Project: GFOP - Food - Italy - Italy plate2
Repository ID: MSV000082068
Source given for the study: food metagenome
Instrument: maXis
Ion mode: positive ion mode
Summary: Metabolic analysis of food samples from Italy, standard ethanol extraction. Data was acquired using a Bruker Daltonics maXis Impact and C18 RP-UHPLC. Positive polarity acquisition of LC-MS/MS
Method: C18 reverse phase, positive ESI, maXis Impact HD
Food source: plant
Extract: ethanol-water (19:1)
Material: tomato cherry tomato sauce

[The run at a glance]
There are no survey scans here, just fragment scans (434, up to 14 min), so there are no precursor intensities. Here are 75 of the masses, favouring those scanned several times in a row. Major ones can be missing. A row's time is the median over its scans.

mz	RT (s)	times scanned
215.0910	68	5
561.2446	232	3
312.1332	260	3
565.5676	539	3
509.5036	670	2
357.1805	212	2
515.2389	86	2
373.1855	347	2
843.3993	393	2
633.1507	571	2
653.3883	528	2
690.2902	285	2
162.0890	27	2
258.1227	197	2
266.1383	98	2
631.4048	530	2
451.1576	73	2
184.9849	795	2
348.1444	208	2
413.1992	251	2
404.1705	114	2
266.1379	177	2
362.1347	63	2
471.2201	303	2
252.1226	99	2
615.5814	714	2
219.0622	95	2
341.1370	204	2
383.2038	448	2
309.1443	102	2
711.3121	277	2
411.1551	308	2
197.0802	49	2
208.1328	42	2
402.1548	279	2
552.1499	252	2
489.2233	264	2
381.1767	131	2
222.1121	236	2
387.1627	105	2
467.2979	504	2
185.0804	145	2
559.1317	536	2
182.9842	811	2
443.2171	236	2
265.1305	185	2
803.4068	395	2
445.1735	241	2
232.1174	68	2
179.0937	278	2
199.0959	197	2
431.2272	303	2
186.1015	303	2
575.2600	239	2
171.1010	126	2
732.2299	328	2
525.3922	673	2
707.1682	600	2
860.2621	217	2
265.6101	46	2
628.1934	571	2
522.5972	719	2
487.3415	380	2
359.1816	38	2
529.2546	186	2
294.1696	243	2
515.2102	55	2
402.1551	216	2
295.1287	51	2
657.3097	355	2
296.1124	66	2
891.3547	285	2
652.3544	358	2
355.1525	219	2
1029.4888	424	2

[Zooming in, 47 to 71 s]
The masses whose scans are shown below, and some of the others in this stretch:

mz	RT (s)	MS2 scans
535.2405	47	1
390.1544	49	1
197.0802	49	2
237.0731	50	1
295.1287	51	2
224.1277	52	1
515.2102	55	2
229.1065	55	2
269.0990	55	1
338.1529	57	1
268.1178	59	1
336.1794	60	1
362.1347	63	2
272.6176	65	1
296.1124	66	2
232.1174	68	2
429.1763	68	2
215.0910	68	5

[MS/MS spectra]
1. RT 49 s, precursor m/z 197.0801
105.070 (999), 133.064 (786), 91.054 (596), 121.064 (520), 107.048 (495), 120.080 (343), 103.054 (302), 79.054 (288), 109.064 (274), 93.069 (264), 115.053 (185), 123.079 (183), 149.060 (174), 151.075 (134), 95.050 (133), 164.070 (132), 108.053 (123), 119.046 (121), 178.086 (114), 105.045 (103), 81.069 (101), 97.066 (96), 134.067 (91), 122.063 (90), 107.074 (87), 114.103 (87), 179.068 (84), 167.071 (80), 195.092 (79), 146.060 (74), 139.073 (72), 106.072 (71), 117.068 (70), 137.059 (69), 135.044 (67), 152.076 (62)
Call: Neutral losses: CH2O2 to 151.075, CH2O2 + H2O to 133.064, C2H2O3 to 123.079. Formula candidates: C10H13O4+ 0.87. The first would be C10H12O4 as [M+H]+. If C10H13O4+: fragment formulas: 179.068 C10H11O3+, 151.075 C9H11O2+, 149.060 C9H9O2+, 135.044 C8H7O2+, 133.064 C9H9O+, 121.064 C8H9O+, 115.053 C9H7+, 109.064 C7H9O+, 107.048 C7H7O+, 105.070 C8H9+, 103.054 C8H7+, 95.050 C6H7O+, 93.069 C7H9+, 91.054 C7H7+, 81.069 C6H9+, 79.054 C6H7+. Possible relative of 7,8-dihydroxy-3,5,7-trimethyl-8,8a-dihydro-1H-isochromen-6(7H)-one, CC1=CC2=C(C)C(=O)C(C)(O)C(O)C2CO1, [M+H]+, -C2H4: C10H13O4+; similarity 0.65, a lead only.

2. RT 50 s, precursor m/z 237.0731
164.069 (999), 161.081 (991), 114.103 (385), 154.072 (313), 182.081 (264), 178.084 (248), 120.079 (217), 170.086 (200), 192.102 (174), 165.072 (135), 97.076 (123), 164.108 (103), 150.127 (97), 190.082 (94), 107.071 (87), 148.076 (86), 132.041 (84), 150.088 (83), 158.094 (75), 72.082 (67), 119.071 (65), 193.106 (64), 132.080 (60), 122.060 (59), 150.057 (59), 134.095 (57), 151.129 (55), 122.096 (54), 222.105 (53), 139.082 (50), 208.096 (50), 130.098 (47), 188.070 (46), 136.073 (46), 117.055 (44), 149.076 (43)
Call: Low-mass fragments fit 132.080 C9H10N+, 119.071 C5H11O3+, 97.076 C5H9N2+.

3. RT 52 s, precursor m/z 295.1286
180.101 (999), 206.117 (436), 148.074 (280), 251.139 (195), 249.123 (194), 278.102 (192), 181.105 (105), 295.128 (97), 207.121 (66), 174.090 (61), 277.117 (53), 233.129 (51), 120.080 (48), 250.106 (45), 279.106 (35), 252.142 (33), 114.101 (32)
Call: C14H19N2O5+; most likely C14H18N2O5 as [M+H]+. No structure assigned. Class: Carboxylic acids and derivatives.
Candidates for C14H18N2O5 [M+H]+, with the chance of each:
10% Aspartame, COC(=O)C(Cc1ccccc1)NC(=O)C(N)CC(=O)O
90% something else
Assigned peaks:
120.080: C8H10N+ loss of C6H9NO5
148.074: C9H10NO+ loss of C5H9NO4
174.090: C11H12NO+ loss of C3H7NO4
180.101: C10H14NO2+ loss of C4H5NO3
206.117: C12H16NO2+ loss of C2H3NO3
233.129: C13H17N2O2+ loss of CH2O3
249.123: C13H17N2O3+ loss of CH2O2
250.106: C13H16NO4+ loss of CH3NO
251.139: C13H19N2O3+ loss of CO2
277.117: C14H17N2O4+ loss of H2O
278.102: C14H16NO5+ loss of NH3
295.128: C14H19N2O5+ (precursor)

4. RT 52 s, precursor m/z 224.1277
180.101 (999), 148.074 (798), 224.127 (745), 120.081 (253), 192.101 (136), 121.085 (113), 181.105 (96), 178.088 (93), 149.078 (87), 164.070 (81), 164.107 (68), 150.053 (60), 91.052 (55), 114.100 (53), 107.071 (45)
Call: The ion is C12H18NO3+.
Assigned peaks:
120.081: C8H10N+ loss of C4H8O3
148.074: C9H10NO+ loss of C3H8O2
164.107: C10H14NO+ loss of C2H4O2
180.101: C10H14NO2+ loss of C2H4O
192.101: C11H14NO2+ loss of CH4O
224.127: C12H18NO3+ (precursor)

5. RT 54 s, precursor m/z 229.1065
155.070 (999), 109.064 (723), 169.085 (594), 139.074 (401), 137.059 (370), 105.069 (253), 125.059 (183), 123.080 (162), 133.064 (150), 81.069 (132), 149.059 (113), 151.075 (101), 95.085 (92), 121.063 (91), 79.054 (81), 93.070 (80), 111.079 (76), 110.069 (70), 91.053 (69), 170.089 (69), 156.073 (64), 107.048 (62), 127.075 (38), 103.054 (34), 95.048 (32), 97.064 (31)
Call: C11H17O5+; most likely C11H16O5 as [M+H]+. No structure assigned.
Assigned peaks:
79.054: C6H7+ loss of C5H10O5
81.069: C6H9+ loss of C5H8O5
91.053: C7H7+ loss of C4H10O5
93.070: C7H9+ loss of C4H8O5
95.085: C7H11+ loss of C4H6O5
105.069: C8H9+ loss of C3H8O5
107.048: C7H7O+ loss of C4H10O4
109.064: C7H9O+ loss of C4H8O4
111.079: C7H11O+ loss of C4H6O4
123.080: C8H11O+ loss of C3H6O4
125.059: C7H9O2+ loss of C4H8O3
133.064: C9H9O+
139.074: C8H11O2+ loss of C3H6O3
149.059: C9H9O2+
151.075: C9H11O2+ loss of C2H6O3
155.070: C8H11O3+ loss of C3H6O2
169.085: C9H13O3+ loss of C2H4O2

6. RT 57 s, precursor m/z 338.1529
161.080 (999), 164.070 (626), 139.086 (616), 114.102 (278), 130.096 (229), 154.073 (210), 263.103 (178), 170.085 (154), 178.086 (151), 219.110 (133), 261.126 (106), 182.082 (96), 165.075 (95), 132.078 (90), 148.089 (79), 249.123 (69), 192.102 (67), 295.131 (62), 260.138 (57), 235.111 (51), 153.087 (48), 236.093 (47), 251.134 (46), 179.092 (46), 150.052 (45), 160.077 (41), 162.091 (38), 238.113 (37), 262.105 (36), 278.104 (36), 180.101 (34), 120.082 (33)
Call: Formula candidates: C16H21FN3O4+ 0.80. The first would be C16H20FN3O4 as [M+H]+. If C16H21FN3O4+: peaks explained: 260.138 C14H18N3O2+, 235.111 C14H16FO2+, 182.082 C6H13FNO4+, 161.080 C7H13O4+, 160.077 C7H11FNO2+, 153.087 C4H13N2O4+, 130.096 C5H12N3O+, 114.102 C5H12N3+.

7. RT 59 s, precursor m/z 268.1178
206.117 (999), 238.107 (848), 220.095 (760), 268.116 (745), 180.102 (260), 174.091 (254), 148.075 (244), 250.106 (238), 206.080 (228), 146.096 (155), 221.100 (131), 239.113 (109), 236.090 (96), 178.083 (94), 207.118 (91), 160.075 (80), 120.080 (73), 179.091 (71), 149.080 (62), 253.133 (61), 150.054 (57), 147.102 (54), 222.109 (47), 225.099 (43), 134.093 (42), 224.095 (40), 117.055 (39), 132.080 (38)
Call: C13H18NO5+; most likely C13H17NO5 as [M+H]+. No structure assigned.
Assigned peaks:
120.080: C8H10N+ loss of C5H8O5
146.096: C10H12N+ loss of C3H6O5
148.075: C9H10NO+ loss of C4H8O4
150.054: C8H8NO2+ loss of C5H10O3
160.075: C10H10NO+ loss of C3H8O4
174.091: C11H12NO+ loss of C2H6O4
179.091: C7H15O5+ loss of C6H3N
180.102: C10H14NO2+ loss of C3H4O3
206.080: C11H12NO3+ loss of C2H6O2
206.117: C12H16NO2+ loss of CH2O3
220.095: C12H14NO3+ loss of CH4O2
236.090: C12H14NO4+ loss of CH4O
238.107: C12H16NO4+ loss of CH2O
239.113: C12H17NO4+•
250.106: C13H16NO4+ loss of H2O
268.116: C13H18NO5+ (precursor)

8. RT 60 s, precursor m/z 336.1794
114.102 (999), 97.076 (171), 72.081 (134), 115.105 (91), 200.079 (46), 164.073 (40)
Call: Low-mass fragments fit 114.102 C5H12N3+, 97.076 C5H9N2+, 72.081 C4H10N+.

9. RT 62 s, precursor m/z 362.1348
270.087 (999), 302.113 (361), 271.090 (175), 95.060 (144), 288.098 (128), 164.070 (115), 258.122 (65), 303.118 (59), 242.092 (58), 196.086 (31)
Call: C17H20N3O6+; most likely C17H19N3O6 as [M+H]+. No structure assigned.
Candidates for C17H19N3O6 [M+H]+, with the chance of each:
18% CON=C(C)c1cccc(Oc2nc(OC)cc(OC)n2)c1C(=O)OC
3% COC(=O)CC1(C(=O)OC)NC(c2cccnc2)C2C(=O)N(C)C(=O)C21
79% something else
Assigned peaks:
95.060: C5H7N2+
242.092: C13H12N3O2+ loss of C4H8O4
258.122: C14H16N3O2+ loss of C3H4O4
270.087: C14H12N3O3+ loss of C3H8O3
302.113: C15H16N3O4+ loss of C2H4O2

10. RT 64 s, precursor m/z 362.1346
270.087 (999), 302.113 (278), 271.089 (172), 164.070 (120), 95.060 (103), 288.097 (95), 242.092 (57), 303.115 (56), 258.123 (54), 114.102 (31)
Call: C17H20N3O6+; most likely C17H19N3O6 as [M+H]+. No structure assigned.
Candidates for C17H19N3O6 [M+H]+, with the chance of each:
18% CON=C(C)c1cccc(Oc2nc(OC)cc(OC)n2)c1C(=O)OC
3% COC(=O)CC1(C(=O)OC)NC(c2cccnc2)C2C(=O)N(C)C(=O)C21
79% something else
Assigned peaks:
95.060: C5H7N2+
258.123: C14H16N3O2+ loss of C3H4O4
270.087: C14H12N3O3+ loss of C3H8O3
288.097: C14H14N3O4+ loss of C3H6O2
302.113: C15H16N3O4+ loss of C2H4O2

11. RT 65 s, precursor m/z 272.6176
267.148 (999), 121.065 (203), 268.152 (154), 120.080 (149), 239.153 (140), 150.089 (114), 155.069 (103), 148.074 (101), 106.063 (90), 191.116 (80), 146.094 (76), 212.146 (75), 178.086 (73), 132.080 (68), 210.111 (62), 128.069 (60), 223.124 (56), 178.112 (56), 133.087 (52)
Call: Unknown.

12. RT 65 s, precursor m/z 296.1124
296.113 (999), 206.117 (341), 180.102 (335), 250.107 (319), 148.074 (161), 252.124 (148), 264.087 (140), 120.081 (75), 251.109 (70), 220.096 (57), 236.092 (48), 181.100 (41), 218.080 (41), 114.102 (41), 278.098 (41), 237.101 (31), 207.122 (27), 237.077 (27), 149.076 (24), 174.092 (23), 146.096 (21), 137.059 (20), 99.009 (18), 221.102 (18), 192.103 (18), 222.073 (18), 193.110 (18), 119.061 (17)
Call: Tentative composition C14H18NO6+.
Assigned peaks:
120.081: C8H10N+ loss of C6H8O6
146.096: C10H12N+ loss of C4H6O6
180.102: C10H14NO2+ loss of C4H4O4
206.117: C12H16NO2+ loss of C2H2O4
218.080: C12H12NO3+ loss of C2H6O3
220.096: C12H14NO3+ loss of C2H4O3
236.092: C12H14NO4+ loss of C2H4O2
250.107: C13H16NO4+ loss of CH2O2
264.087: C13H14NO5+ loss of CH4O
296.113: C14H18NO6+ (precursor)

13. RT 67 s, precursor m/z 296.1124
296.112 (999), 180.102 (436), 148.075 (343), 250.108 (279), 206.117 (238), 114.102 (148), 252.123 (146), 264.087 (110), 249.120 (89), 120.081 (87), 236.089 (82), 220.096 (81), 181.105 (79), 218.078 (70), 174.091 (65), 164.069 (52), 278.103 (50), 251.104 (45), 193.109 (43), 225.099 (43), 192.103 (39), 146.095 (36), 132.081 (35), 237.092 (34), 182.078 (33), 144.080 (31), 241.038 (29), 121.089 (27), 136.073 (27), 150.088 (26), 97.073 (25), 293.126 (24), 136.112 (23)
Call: Tentative composition C14H18NO6+.
Assigned peaks:
120.081: C8H10N+ loss of C6H8O6
132.081: C9H10N+ loss of C5H8O6
136.112: C9H14N+ loss of C5H4O6
144.080: C10H10N+ loss of C4H8O6
146.095: C10H12N+ loss of C4H6O6
148.075: C9H10NO+ loss of C5H8O5
174.091: C11H12NO+ loss of C3H6O5
180.102: C10H14NO2+ loss of C4H4O4
206.117: C12H16NO2+ loss of C2H2O4
220.096: C12H14NO3+ loss of C2H4O3
236.089: C12H14NO4+ loss of C2H4O2
252.123: C13H18NO4+ loss of CO2
264.087: C13H14NO5+ loss of CH4O
278.103: C14H16NO5+ loss of H2O
296.112: C14H18NO6+ (precursor)

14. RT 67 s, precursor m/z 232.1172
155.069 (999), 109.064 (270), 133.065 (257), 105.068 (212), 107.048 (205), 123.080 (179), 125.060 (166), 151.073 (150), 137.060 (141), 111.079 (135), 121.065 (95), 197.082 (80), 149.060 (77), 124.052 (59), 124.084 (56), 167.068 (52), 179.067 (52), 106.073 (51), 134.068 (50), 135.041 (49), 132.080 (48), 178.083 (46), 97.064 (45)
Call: C10H18NO5+; most likely C10H14O5 as [M+NH4]+. No structure assigned.
Assigned peaks:
97.064: C6H9O+ loss of C4H9NO4
109.064: C7H9O+ loss of C3H9NO4
111.079: C7H11O+ loss of C3H7NO4
121.065: C8H9O+
123.080: C8H11O+ loss of C2H7NO4
125.060: C7H9O2+ loss of C3H9NO3
149.060: C9H9O2+
155.069: C8H11O3+ loss of C2H7NO2

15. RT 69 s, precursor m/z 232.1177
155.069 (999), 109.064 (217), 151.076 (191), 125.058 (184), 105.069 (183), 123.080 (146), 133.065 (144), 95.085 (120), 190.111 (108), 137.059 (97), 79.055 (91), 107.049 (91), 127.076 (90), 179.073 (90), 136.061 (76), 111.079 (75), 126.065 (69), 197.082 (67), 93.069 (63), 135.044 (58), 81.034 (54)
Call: C10H18NO5+; most likely C10H14O5 as [M+NH4]+. No structure assigned.
Assigned peaks:
79.055: C6H7+ loss of C4H11NO5
81.034: C5H5O+ loss of C5H13NO4
93.069: C7H9+ loss of C3H9NO5
95.085: C7H11+ loss of C3H7NO5
105.069: C8H9+
107.049: C7H7O+
109.064: C7H9O+ loss of C3H9NO4
111.079: C7H11O+ loss of C3H7NO4
123.080: C8H11O+ loss of C2H7NO4
125.058: C7H9O2+ loss of C3H9NO3
133.065: C9H9O+
135.044: C8H7O2+
155.069: C8H11O3+ loss of C2H7NO2

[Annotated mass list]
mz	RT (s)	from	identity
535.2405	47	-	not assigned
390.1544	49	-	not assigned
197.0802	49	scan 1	not assigned
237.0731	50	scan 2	not assigned
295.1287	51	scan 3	probably C14H18N2O5 [M+H]+
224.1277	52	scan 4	C12H18NO3+
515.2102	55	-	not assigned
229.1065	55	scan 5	probably C11H16O5 [M+H]+
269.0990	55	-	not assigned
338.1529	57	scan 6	not assigned
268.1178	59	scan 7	probably C13H17NO5 [M+H]+
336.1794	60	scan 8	not assigned
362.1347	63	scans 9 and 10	probably C17H19N3O6 [M+H]+
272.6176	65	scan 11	not assigned
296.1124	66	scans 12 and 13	tentatively C14H18NO6+
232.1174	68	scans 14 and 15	probably C10H14O5 [M+NH4]+
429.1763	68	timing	probably [2M+H]+ of the molecule that gives 232.1174 (C10H14O5)
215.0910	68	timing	probably [M+H]+ of the molecule that gives 232.1174 (C10H14O5)

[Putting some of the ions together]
- At 68 s, 3 masses probably come from one molecule, C10H14O5: 232.1174 [M+NH4]+, 215.0910 [M+H]+ and 429.1763 [2M+H]+.